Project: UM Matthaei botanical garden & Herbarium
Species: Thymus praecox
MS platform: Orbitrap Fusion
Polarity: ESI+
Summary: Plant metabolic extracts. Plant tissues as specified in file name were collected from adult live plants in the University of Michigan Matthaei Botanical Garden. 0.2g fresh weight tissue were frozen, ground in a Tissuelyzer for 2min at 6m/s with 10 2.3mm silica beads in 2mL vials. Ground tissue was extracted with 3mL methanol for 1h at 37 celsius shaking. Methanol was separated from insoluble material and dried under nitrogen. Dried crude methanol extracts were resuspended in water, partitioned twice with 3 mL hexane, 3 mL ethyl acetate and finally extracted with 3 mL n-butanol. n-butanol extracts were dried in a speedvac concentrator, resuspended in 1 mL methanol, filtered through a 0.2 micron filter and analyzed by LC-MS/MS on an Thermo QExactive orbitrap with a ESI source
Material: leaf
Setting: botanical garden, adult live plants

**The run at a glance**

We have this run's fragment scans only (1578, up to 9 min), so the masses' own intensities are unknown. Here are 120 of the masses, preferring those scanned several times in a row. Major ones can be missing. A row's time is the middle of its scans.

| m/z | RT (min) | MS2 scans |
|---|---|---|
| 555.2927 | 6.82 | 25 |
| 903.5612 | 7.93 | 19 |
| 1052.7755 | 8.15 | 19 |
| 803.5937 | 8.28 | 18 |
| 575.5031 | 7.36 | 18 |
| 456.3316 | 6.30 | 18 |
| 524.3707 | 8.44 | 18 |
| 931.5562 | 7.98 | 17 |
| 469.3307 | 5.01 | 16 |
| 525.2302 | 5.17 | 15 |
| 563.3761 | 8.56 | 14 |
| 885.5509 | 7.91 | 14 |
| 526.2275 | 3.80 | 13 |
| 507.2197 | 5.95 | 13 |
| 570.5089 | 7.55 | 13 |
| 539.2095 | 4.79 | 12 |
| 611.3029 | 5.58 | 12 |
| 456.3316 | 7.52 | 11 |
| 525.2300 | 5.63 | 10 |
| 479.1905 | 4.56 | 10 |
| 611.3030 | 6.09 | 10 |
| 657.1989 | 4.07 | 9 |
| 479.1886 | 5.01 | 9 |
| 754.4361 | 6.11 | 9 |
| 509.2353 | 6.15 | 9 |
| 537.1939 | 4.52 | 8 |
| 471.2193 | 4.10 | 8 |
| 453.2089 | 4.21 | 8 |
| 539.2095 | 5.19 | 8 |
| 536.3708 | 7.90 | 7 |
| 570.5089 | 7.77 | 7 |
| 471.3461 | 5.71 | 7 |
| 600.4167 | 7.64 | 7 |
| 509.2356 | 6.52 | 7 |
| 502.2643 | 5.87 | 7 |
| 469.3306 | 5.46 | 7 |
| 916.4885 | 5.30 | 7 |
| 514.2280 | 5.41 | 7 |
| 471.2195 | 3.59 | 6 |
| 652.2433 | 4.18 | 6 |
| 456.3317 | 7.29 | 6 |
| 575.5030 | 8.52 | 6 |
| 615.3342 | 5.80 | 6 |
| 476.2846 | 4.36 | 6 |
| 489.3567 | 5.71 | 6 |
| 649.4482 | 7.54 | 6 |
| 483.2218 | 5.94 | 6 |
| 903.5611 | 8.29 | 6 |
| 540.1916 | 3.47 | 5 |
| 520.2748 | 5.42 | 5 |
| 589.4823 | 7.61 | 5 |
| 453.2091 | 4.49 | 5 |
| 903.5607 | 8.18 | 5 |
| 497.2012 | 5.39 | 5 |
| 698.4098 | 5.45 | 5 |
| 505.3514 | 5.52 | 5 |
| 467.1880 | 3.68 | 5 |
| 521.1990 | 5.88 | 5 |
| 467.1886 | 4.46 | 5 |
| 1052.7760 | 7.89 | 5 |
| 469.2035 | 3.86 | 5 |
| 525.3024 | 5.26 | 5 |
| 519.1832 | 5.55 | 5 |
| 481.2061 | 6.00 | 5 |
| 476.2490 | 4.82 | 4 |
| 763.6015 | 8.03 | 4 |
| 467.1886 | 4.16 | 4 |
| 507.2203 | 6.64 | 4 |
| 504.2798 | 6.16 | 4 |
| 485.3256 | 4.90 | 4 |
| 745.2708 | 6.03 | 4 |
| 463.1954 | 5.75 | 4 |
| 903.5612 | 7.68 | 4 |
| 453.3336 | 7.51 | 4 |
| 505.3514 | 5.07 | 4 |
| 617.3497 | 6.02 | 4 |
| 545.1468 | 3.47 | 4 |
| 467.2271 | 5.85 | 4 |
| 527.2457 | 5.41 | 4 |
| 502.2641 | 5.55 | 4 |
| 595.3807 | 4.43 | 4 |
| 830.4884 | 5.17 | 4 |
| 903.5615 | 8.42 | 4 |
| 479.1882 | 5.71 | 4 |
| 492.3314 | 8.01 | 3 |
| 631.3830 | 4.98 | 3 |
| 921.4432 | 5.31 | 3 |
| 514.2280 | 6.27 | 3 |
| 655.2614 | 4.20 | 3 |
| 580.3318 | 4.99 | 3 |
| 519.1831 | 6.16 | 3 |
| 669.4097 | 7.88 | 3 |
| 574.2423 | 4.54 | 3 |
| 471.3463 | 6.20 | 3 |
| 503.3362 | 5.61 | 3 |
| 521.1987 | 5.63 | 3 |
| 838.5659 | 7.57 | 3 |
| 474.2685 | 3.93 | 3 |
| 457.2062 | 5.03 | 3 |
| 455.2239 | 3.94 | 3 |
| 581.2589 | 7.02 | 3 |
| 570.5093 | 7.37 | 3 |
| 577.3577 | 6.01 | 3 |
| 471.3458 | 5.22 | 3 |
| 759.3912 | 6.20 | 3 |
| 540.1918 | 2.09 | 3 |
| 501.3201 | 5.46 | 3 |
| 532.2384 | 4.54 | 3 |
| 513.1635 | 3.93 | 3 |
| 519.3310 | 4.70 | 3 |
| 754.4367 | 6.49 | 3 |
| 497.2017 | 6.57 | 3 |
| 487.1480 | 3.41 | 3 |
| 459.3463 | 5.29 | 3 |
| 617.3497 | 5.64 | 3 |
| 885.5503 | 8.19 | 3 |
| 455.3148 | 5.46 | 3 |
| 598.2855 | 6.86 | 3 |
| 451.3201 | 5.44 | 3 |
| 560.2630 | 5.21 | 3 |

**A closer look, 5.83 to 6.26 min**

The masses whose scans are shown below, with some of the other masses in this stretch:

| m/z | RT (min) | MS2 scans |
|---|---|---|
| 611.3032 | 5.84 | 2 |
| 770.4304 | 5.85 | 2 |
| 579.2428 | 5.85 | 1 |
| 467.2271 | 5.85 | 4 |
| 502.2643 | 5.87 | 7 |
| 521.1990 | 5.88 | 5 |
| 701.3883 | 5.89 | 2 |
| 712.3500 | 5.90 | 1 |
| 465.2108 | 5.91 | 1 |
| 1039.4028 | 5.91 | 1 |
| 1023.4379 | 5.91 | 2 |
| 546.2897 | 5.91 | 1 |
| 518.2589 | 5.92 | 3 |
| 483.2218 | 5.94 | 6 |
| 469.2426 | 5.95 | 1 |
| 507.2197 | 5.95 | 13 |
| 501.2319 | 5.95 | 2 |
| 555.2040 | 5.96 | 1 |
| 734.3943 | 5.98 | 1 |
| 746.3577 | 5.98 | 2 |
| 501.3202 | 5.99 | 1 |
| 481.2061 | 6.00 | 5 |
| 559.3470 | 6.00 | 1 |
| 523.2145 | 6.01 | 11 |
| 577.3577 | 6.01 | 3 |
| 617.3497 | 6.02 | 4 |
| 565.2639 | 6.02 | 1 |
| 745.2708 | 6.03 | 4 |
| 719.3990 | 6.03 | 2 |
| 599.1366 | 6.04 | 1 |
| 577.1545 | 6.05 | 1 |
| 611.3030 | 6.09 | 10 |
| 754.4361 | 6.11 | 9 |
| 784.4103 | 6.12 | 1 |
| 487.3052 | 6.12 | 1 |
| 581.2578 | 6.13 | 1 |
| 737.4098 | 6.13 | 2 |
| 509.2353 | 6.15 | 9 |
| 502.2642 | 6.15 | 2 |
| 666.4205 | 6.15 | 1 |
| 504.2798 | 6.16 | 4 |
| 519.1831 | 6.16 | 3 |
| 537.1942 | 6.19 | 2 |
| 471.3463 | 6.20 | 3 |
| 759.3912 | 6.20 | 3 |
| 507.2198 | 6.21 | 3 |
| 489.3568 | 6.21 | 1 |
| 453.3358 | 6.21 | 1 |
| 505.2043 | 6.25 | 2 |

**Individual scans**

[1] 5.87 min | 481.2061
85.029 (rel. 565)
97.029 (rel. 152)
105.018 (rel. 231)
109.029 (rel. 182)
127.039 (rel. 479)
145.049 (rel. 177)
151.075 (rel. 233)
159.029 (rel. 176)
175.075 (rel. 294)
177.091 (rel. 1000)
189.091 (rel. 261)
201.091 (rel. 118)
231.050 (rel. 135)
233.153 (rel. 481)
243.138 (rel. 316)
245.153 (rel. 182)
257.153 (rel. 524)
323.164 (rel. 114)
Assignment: C24H33O10+; most likely C24H32O10 as [M+H]+. No structure assigned. Estimated probability 0.92.
Peaks: 85.029 C4H5O2+; 97.029 C5H5O2+; 105.018 C3H5O4+; 109.029 C6H5O2+; 127.039 C6H7O3+; 145.049 C6H9O4+; 151.075 C9H11O2+; 159.029 C6H7O5+; 175.075 C11H11O2+; 177.091 C11H13O2+; 189.091 C12H13O2+; 201.091 C13H13O2+; 231.050 C9H11O7+; 233.153 C15H21O2+; 243.138 C16H19O2+; 245.153 C16H21O2+; 323.164 C21H23O3+

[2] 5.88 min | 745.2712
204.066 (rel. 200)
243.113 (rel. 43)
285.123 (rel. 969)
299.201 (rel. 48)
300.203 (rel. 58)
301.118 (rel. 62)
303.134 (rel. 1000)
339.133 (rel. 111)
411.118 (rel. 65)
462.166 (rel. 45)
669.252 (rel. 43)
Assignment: C38H41N4O12+; most likely C38H40N4O12 as [M+H]+. No structure assigned. Estimated probability 0.81. Class: Tetrapyrroles and derivatives.
Candidates for C38H40N4O12 [M+H]+, with the chance of each: 19% COC(=O)C1C(=O)c2c([nH]c(Cc3[nH]c(C=O)c(C)c3CCOC(=O)CC(=O)O)c2C)C1c1[nH]c(C=C2NC(=O)C(C3CO3)=C2C)c(C)c1CCC(=O)O (in silico); 81% something else
Peaks: 204.066 C11H10NO3+; 243.113 C14H15N2O2+; 299.201 C20H27O2+; 301.118 C16H17N2O4+; 303.134 C16H19N2O4+; 339.133 C16H21NO7+•; 462.166 C25H24N3O6+

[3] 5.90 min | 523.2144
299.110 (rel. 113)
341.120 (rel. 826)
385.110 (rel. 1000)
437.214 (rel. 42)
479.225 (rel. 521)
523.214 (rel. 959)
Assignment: C24H36NaO11+; most likely C24H36O11 as [M+Na]+. No structure assigned.

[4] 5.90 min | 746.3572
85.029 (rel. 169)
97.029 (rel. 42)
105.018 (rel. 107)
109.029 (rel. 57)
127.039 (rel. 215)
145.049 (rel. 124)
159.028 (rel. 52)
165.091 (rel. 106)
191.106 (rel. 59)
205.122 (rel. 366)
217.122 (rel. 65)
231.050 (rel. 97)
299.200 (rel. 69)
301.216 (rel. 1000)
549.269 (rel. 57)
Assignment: C35H56NO16+; most likely C35H52O16 as [M+NH4]+. No structure assigned. Estimated probability 0.99. Class: Prenol lipids.
Peaks: 85.029 C4H5O2+; 97.029 C5H5O2+; 105.018 C3H5O4+; 109.029 C6H5O2+; 127.039 C6H7O3+; 145.049 C6H9O4+; 159.028 C6H7O5+; 165.091 C10H13O2+; 191.106 C12H15O2+; 205.122 C13H17O2+; 217.122 C14H17O2+; 231.050 C9H11O7+; 301.216 C20H29O2+; 549.269 C29H41O10+

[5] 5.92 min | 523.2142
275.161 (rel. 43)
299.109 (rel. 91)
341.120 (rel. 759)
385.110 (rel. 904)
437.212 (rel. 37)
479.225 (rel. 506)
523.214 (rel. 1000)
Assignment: C24H36NaO11+; most likely C24H36O11 as [M+Na]+. No structure assigned.

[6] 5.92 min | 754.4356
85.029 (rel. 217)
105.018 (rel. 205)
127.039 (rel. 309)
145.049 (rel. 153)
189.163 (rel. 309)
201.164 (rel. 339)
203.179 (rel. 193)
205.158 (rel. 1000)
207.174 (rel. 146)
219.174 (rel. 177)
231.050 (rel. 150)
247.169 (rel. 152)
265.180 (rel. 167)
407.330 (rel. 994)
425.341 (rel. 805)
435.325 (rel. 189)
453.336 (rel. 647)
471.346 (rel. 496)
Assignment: C39H64NO13+; most likely C39H60O13 as [M+NH4]+. No structure assigned. Estimated probability 0.99. Class: Prenol lipids.
Peaks: 85.029 C4H5O2+; 105.018 C3H5O4+; 127.039 C6H7O3+; 145.049 C6H9O4+; 189.163 C14H21+; 201.164 C15H21+; 203.179 C15H23+; 205.158 C14H21O+; 207.174 C14H23O+; 219.174 C15H23O+; 231.050 C9H11O7+; 265.180 C16H25O3+; 453.336 C30H45O3+; 471.346 C30H47O4+

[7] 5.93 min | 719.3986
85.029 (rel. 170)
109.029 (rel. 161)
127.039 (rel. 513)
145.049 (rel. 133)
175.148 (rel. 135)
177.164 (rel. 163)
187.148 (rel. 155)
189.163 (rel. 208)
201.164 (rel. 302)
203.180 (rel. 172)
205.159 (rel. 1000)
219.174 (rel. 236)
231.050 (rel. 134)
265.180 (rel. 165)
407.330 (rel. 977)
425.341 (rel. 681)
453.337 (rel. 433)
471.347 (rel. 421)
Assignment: Appears at about the same time as scan 6, and the two masses fit one molecule, C39H60O13, as [M+NH4]+ there and [M+H-H2O]+ here. That would make the ion C39H59O12+.
Peaks: 85.029 C4H5O2+; 109.029 C6H5O2+; 127.039 C6H7O3+; 145.049 C6H9O4+; 175.148 C13H19+; 177.164 C13H21+; 187.148 C14H19+; 201.164 C15H21+; 203.180 C15H23+; 205.159 C14H21O+; 219.174 C15H23O+; 231.050 C9H11O7+; 265.180 C16H25O3+; 425.341 C29H45O2+; 453.337 C30H45O3+; 471.347 C30H47O4+

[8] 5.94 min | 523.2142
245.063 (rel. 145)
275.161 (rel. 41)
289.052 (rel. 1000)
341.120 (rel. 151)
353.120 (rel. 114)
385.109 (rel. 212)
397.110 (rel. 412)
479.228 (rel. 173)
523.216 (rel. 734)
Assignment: C24H36NaO11+; most likely C24H36O11 as [M+Na]+. No structure assigned.

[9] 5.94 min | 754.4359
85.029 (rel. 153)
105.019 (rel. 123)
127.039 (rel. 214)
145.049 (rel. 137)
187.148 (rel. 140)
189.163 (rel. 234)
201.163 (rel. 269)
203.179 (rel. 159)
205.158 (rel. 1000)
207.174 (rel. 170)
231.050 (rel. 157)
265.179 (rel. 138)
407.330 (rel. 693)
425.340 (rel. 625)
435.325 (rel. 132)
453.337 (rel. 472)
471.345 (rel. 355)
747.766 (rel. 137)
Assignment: C39H64NO13+; most likely C39H60O13 as [M+NH4]+. No structure assigned. Estimated probability 0.97. Class: Prenol lipids.
Peaks: 85.029 C4H5O2+; 105.019 C3H5O4+; 127.039 C6H7O3+; 145.049 C6H9O4+; 187.148 C14H19+; 205.158 C14H21O+; 207.174 C14H23O+; 231.050 C9H11O7+; 407.330 C29H43O+; 453.337 C30H45O3+

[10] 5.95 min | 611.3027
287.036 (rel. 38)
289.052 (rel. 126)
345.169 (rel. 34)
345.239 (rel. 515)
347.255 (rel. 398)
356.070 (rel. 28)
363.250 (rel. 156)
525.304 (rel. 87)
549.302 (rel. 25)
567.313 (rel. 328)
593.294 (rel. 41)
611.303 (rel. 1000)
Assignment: C29H48NaO12+; most likely C29H48O12 as [M+Na]+. No structure assigned.

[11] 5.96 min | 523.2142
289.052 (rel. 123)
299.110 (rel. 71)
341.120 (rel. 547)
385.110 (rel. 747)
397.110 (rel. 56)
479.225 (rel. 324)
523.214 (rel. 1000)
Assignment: C24H36NaO11+; most likely C24H36O11 as [M+Na]+. No structure assigned.

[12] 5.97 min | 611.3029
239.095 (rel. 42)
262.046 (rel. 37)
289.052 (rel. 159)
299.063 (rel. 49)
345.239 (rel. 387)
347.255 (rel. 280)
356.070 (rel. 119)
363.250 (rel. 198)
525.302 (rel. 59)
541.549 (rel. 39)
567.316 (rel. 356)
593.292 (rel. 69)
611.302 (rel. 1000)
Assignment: C29H48NaO12+; most likely C29H48O12 as [M+Na]+. No structure assigned.

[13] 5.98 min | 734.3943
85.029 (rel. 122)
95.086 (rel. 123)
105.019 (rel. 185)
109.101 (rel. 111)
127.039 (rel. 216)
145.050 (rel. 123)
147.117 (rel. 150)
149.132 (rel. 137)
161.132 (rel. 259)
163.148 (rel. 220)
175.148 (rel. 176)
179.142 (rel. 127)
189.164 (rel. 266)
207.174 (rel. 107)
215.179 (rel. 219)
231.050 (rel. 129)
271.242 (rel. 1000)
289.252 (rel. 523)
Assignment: C35H60NO15+; most likely C35H56O15 as [M+NH4]+. No structure assigned. Estimated probability 0.97.
Peaks: 85.029 C4H5O2+; 95.086 C7H11+; 105.019 C3H5O4+; 109.101 C8H13+; 127.039 C6H7O3+; 145.050 C6H9O4+; 147.117 C11H15+; 149.132 C11H17+; 161.132 C12H17+; 163.148 C12H19+; 175.148 C13H19+; 189.164 C14H21+; 207.174 C14H23O+; 215.179 C16H23+; 231.050 C9H11O7+; 271.242 C20H31+

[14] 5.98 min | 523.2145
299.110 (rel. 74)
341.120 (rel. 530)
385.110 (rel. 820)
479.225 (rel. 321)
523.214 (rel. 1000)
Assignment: C24H36NaO11+; most likely C24H36O11 as [M+Na]+. No structure assigned.

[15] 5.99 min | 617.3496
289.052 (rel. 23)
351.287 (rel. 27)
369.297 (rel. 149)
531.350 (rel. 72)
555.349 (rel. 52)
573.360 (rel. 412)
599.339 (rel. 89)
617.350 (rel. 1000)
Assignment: C29H54NaO12+; most likely C29H54O12 as [M+Na]+. No structure assigned. Estimated probability 0.76.
Peaks: 351.287 C20H40NaO3+; 531.350 C26H52NaO9+; 573.360 C28H54NaO10+; 617.350 C29H54NaO12+ precursor

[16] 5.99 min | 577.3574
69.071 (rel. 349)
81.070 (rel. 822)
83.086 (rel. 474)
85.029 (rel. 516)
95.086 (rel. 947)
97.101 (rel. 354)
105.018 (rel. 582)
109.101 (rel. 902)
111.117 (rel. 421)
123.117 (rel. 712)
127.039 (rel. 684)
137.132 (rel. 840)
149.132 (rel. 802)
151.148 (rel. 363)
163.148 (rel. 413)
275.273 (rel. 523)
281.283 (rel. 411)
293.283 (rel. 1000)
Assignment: Ion formula probably C29H53O11+. This ion alone may not settle the call. Estimated probability 0.76.
Peaks: 69.071 C5H9+; 81.070 C6H9+; 83.086 C6H11+; 85.029 C4H5O2+; 95.086 C7H11+; 97.101 C7H13+; 105.018 C3H5O4+; 109.101 C8H13+; 111.117 C8H15+; 123.117 C9H15+; 127.039 C6H7O3+; 137.132 C10H17+; 149.132 C11H17+; 151.148 C11H19+; 163.148 C12H19+; 275.273 C20H35+

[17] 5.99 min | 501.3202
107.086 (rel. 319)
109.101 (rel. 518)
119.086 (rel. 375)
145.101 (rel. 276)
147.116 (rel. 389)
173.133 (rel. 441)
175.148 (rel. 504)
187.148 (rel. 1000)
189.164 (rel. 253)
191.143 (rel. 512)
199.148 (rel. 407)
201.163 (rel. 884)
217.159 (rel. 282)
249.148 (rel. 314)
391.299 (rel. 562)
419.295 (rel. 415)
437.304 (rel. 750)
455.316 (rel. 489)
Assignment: C30H45O6+; most likely C30H44O6 as [M+H]+. No structure assigned. Estimated probability 0.86. Class: Prenol lipids.
Peaks: 107.086 C8H11+; 109.101 C8H13+; 119.086 C9H11+; 145.101 C11H13+; 173.133 C13H17+; 175.148 C13H19+; 187.148 C14H19+; 189.164 C14H21+; 191.143 C13H19O+; 201.163 C15H21+; 217.159 C15H21O+; 391.299 C28H39O+; 419.295 C29H39O2+; 455.316 C29H43O4+

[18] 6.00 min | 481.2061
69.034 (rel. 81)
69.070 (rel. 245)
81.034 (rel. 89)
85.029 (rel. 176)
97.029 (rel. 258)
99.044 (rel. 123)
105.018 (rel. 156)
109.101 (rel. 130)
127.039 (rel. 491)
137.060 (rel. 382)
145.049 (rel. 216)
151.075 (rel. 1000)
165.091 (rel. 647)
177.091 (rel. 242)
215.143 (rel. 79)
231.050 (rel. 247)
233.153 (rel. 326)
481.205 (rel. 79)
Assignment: The ion is C24H33O10+. Estimated probability 0.97.
Peaks: 69.034 C4H5O+; 69.070 C5H9+; 81.034 C5H5O+; 85.029 C4H5O2+; 97.029 C5H5O2+; 99.044 C5H7O2+; 105.018 C3H5O4+; 109.101 C8H13+; 127.039 C6H7O3+; 137.060 C8H9O2+; 145.049 C6H9O4+; 151.075 C9H11O2+; 165.091 C10H13O2+; 177.091 C11H13O2+; 215.143 C15H19O+; 231.050 C9H11O7+; 233.153 C15H21O2+; 481.205 C24H33O10+ precursor

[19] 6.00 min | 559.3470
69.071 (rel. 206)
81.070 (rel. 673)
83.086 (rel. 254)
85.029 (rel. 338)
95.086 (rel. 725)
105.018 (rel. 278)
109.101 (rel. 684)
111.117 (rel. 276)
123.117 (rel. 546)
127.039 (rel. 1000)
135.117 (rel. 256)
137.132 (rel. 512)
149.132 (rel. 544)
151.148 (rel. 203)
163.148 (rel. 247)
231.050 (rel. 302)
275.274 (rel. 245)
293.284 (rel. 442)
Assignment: Ion formula probably C29H51O10+. Estimated probability 0.81.
Peaks: 69.071 C5H9+; 81.070 C6H9+; 83.086 C6H11+; 85.029 C4H5O2+; 95.086 C7H11+; 105.018 C3H5O4+; 109.101 C8H13+; 111.117 C8H15+; 123.117 C9H15+; 127.039 C6H7O3+; 135.117 C10H15+; 137.132 C10H17+; 149.132 C11H17+; 151.148 C11H19+; 163.148 C12H19+; 231.050 C9H11O7+; 275.274 C20H35+; 293.284 C20H37O+

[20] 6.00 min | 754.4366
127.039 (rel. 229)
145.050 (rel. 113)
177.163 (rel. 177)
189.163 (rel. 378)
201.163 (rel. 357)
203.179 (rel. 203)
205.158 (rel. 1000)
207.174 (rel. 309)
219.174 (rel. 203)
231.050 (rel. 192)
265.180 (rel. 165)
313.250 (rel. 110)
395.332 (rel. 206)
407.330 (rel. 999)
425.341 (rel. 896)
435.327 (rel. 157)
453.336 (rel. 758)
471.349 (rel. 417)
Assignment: C39H64NO13+; most likely C39H60O13 as [M+NH4]+. No structure assigned. Estimated probability 0.98. Class: Prenol lipids.
Peaks: 127.039 C6H7O3+; 145.050 C6H9O4+; 177.163 C13H21+; 203.179 C15H23+; 205.158 C14H21O+; 207.174 C14H23O+; 231.050 C9H11O7+; 265.180 C16H25O3+; 395.332 C28H43O+; 407.330 C29H43O+; 435.327 C30H43O2+; 453.336 C30H45O3+; 471.349 C30H47O4+

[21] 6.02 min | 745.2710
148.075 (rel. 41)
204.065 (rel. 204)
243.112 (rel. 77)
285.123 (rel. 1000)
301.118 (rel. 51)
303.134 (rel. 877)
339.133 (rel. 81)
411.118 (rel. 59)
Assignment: C38H41N4O12+; most likely C38H40N4O12 as [M+H]+. No structure assigned. Estimated probability 0.81. Class: Tetrapyrroles and derivatives.
Candidates for C38H40N4O12 [M+H]+, with the chance of each: 19% COC(=O)C1C(=O)c2c([nH]c(Cc3[nH]c(C=O)c(C)c3CCOC(=O)CC(=O)O)c2C)C1c1[nH]c(C=C2NC(=O)C(C3CO3)=C2C)c(C)c1CCC(=O)O (in silico); 81% something else
Peaks: 148.075 C9H10NO+; 204.065 C11H10NO3+; 285.123 C16H17N2O3+; 303.134 C16H19N2O4+; 339.133 C19H19N2O4+

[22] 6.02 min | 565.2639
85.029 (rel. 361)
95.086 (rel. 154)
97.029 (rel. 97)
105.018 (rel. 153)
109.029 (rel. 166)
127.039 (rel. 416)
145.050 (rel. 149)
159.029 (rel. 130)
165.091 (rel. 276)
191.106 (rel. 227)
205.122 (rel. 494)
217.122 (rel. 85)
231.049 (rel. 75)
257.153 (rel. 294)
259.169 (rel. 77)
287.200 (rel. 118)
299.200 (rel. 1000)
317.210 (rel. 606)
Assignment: C29H41O11+; most likely C29H40O11 as [M+H]+. No structure assigned. Estimated probability 0.88. Class: Prenol lipids.
Peaks: 85.029 C4H5O2+; 95.086 C7H11+; 97.029 C5H5O2+; 105.018 C3H5O4+; 109.029 C6H5O2+; 127.039 C6H7O3+; 145.050 C6H9O4+; 159.029 C6H7O5+; 165.091 C10H13O2+; 191.106 C12H15O2+; 205.122 C13H17O2+; 217.122 C14H17O2+; 259.169 C17H23O2+; 287.200 C19H27O2+

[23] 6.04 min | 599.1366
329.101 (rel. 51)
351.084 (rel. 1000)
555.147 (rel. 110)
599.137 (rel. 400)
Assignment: C27H28NaO14+; most likely C27H28O14 as [M+Na]+. No structure assigned. Estimated probability 0.98.
Peaks: 329.101 C16H18NaO6+; 351.084 C18H16NaO6+; 555.147 C26H28NaO12+; 599.137 C27H28NaO14+ precursor

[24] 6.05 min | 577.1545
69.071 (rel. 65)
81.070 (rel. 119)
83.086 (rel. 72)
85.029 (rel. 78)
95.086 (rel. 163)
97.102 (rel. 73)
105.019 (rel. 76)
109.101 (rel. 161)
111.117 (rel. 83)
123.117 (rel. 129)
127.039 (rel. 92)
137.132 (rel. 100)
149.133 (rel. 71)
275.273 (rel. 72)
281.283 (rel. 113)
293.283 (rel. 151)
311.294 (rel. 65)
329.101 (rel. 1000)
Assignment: Elutes with scan 23, and the two masses fit one molecule, C27H28O14, as [M+Na]+ there and [M+H]+ here. The ion is then C27H29O14+.
Peaks: 69.071 C5H9+; 81.070 C6H9+; 83.086 C6H11+; 85.029 C4H5O2+; 95.086 C7H11+; 97.102 C7H13+; 105.019 C3H5O4+; 109.101 C8H13+; 111.117 C8H15+; 123.117 C9H15+; 127.039 C6H7O3+; 137.132 C10H17+; 149.133 C11H17+; 329.101 C18H17O6+

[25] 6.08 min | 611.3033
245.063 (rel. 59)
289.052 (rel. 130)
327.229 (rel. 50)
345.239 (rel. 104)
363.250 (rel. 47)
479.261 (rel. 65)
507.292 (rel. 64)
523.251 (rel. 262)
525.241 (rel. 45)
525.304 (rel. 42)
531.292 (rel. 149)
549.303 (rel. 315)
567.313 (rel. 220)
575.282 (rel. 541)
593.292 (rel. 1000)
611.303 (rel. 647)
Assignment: C29H48NaO12+; most likely C29H48O12 as [M+Na]+. No structure assigned. Estimated probability 0.96. Class: Prenol lipids.
Peaks: 245.063 C8H14NaO7+; 327.229 C20H32NaO2+; 345.239 C20H34NaO3+; 479.261 C24H40NaO8+; 523.251 C25H40NaO10+; 525.304 C26H46NaO9+; 531.292 C28H44NaO8+; 549.303 C28H46NaO9+; 593.292 C29H46NaO11+; 611.303 C29H48NaO12+ precursor

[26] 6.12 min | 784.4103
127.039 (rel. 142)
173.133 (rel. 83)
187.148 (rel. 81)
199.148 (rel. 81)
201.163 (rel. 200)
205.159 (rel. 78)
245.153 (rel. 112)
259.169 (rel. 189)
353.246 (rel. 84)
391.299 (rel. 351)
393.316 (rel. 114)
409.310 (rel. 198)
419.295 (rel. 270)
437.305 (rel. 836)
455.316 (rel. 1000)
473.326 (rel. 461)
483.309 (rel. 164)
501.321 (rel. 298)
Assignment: C39H62NO15+; most likely C39H58O15 as [M+NH4]+. No structure assigned. Estimated probability 0.97.
Peaks: 127.039 C6H7O3+; 173.133 C13H17+; 187.148 C14H19+; 199.148 C15H19+; 205.159 C14H21O+; 259.169 C17H23O2+; 393.316 C28H41O+; 409.310 C28H41O2+; 419.295 C29H39O2+; 437.305 C29H41O3+; 455.316 C29H43O4+; 473.326 C29H45O5+; 501.321 C30H45O6+

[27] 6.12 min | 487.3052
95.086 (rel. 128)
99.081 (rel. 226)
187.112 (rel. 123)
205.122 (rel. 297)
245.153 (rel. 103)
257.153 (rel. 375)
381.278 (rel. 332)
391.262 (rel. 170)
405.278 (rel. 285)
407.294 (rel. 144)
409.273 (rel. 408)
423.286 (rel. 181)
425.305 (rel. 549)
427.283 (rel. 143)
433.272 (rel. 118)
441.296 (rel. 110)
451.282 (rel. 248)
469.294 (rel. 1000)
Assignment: The ion is C29H43O6+. A better scan would help confirm this.

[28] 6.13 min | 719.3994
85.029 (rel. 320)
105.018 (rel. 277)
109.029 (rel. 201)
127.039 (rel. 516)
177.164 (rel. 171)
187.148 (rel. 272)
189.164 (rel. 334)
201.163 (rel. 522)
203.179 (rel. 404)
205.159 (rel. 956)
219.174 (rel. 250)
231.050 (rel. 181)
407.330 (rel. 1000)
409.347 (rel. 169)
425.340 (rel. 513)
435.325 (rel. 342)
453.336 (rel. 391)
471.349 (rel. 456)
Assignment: This mass peaks at the same time as that of scan 6, and the two masses fit one molecule, C39H60O13, as [M+NH4]+ there and [M+H-H2O]+ here. The ion is then C39H59O12+.
Peaks: 85.029 C4H5O2+; 105.018 C3H5O4+; 109.029 C6H5O2+; 127.039 C6H7O3+; 177.164 C13H21+; 187.148 C14H19+; 189.164 C14H21+; 201.163 C15H21+; 203.179 C15H23+; 205.159 C14H21O+; 219.174 C15H23O+; 231.050 C9H11O7+; 407.330 C29H43O+; 409.347 C29H45O+; 453.336 C30H45O3+; 471.349 C30H47O4+

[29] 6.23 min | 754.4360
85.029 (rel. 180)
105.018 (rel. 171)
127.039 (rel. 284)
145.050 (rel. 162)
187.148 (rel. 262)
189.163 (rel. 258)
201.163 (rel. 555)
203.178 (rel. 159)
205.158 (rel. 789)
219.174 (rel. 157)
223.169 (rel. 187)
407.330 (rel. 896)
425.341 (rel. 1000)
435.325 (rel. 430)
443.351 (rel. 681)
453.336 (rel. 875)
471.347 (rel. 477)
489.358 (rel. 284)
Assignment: C39H64NO13+; most likely C39H60O13 as [M+NH4]+. No structure assigned. Estimated probability 0.99. Class: Prenol lipids.
Peaks: 85.029 C4H5O2+; 105.018 C3H5O4+; 127.039 C6H7O3+; 145.050 C6H9O4+; 187.148 C14H19+; 189.163 C14H21+; 201.163 C15H21+; 205.158 C14H21O+; 223.169 C14H23O2+; 407.330 C29H43O+; 425.341 C29H45O2+; 435.325 C30H43O2+; 471.347 C30H47O4+; 489.358 C30H49O5+

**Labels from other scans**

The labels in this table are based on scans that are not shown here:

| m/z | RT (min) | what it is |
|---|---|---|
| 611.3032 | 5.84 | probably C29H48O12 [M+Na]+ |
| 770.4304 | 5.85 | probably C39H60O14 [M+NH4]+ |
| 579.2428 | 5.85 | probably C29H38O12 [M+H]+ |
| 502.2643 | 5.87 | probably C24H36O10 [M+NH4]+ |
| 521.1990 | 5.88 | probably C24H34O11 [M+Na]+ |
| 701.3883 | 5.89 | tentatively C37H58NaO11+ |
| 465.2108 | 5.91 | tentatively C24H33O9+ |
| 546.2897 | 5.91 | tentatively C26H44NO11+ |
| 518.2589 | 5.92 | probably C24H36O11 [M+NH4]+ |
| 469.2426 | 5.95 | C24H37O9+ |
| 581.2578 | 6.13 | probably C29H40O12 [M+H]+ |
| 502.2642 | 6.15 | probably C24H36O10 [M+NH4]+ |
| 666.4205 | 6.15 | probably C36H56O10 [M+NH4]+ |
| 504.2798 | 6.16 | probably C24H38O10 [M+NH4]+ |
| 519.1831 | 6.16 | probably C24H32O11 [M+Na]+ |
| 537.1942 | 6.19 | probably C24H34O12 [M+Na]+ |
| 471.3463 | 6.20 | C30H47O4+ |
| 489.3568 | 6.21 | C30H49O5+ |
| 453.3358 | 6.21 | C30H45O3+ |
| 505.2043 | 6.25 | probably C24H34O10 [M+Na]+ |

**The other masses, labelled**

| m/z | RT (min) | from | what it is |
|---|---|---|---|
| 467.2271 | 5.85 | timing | probably [M+H-H2O]+ of the molecule that gives 502.2643 (C24H36O10) |
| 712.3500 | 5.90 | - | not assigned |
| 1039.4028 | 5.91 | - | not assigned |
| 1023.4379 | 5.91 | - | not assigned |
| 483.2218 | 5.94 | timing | probably [M+H-H2O]+ of the molecule that gives 518.2589 (C24H36O11) |
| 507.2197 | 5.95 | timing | probably [M+Na]+ of the molecule that gives 502.2643 (C24H36O10) |
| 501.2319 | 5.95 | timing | probably [M+H]+ of the molecule that gives 518.2589 (C24H36O11) |
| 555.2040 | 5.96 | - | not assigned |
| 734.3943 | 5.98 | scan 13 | probably C35H56O15 [M+NH4]+ |
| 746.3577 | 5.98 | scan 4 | probably C35H52O16 [M+NH4]+ |
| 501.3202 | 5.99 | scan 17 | probably C30H44O6 [M+H]+ |
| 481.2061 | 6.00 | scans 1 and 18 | probably C24H32O10 [M+H]+ |
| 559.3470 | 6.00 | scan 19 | tentatively C29H51O10+ |
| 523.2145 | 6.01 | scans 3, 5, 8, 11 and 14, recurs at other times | probably C24H36O11 [M+Na]+ (perhaps background, or a peak's tail) |
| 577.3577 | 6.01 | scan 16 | tentatively C29H53O11+ |
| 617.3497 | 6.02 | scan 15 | probably C29H54O12 [M+Na]+ |
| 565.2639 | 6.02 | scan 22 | probably C29H40O11 [M+H]+ |
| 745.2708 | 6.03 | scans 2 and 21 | probably C38H40N4O12 [M+H]+ |
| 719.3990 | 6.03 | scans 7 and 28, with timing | probably [M+H-H2O]+ of the molecule that gives 754.4361 (C39H60O13) |
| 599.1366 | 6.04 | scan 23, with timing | probably [M+Na]+ of the molecule that gives 577.1545 (C27H28O14) |
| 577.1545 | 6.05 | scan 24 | probably C27H28O14 [M+H]+ |
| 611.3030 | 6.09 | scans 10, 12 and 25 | probably C29H48O12 [M+Na]+ |
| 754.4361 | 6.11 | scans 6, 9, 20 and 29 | probably C39H60O13 [M+NH4]+ |
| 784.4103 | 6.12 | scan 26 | probably C39H58O15 [M+NH4]+ |
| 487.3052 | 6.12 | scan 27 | probably C29H43O6+ |
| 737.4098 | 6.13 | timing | probably [M+H]+ of the molecule that gives 754.4361 (C39H60O13) |
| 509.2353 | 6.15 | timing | probably [M+Na]+ of the molecule that gives 504.2798 (C24H38O10) |
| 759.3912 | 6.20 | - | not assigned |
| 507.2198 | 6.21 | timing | probably [M+Na]+ of the molecule that gives 502.2642 (C24H36O10) |

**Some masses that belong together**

- At 5.87 min, 3 masses probably come from one molecule, C24H36O10: 502.2643 [M+NH4]+, 507.2197 [M+Na]+ and 467.2271 [M+H-H2O]+.
- At 5.92 min, 3 masses probably come from one molecule, C24H36O11: 518.2589 [M+NH4]+, 501.2319 [M+H]+ and 483.2218 [M+H-H2O]+.
- At 6.05 min, 2 masses probably come from one molecule, C27H28O14: 577.1545 [M+H]+ and 599.1366 [M+Na]+.
- At 6.11 min, 3 masses probably come from one molecule, C39H60O13: 754.4361 [M+NH4]+, 737.4098 [M+H]+ and 719.3990 [M+H-H2O]+.
- At 6.15 min, 2 masses probably come from one molecule, C24H36O10: 502.2642 [M+NH4]+ and 507.2198 [M+Na]+.
- At 6.16 min, 2 masses probably come from one molecule, C24H38O10: 504.2798 [M+NH4]+ and 509.2353 [M+Na]+.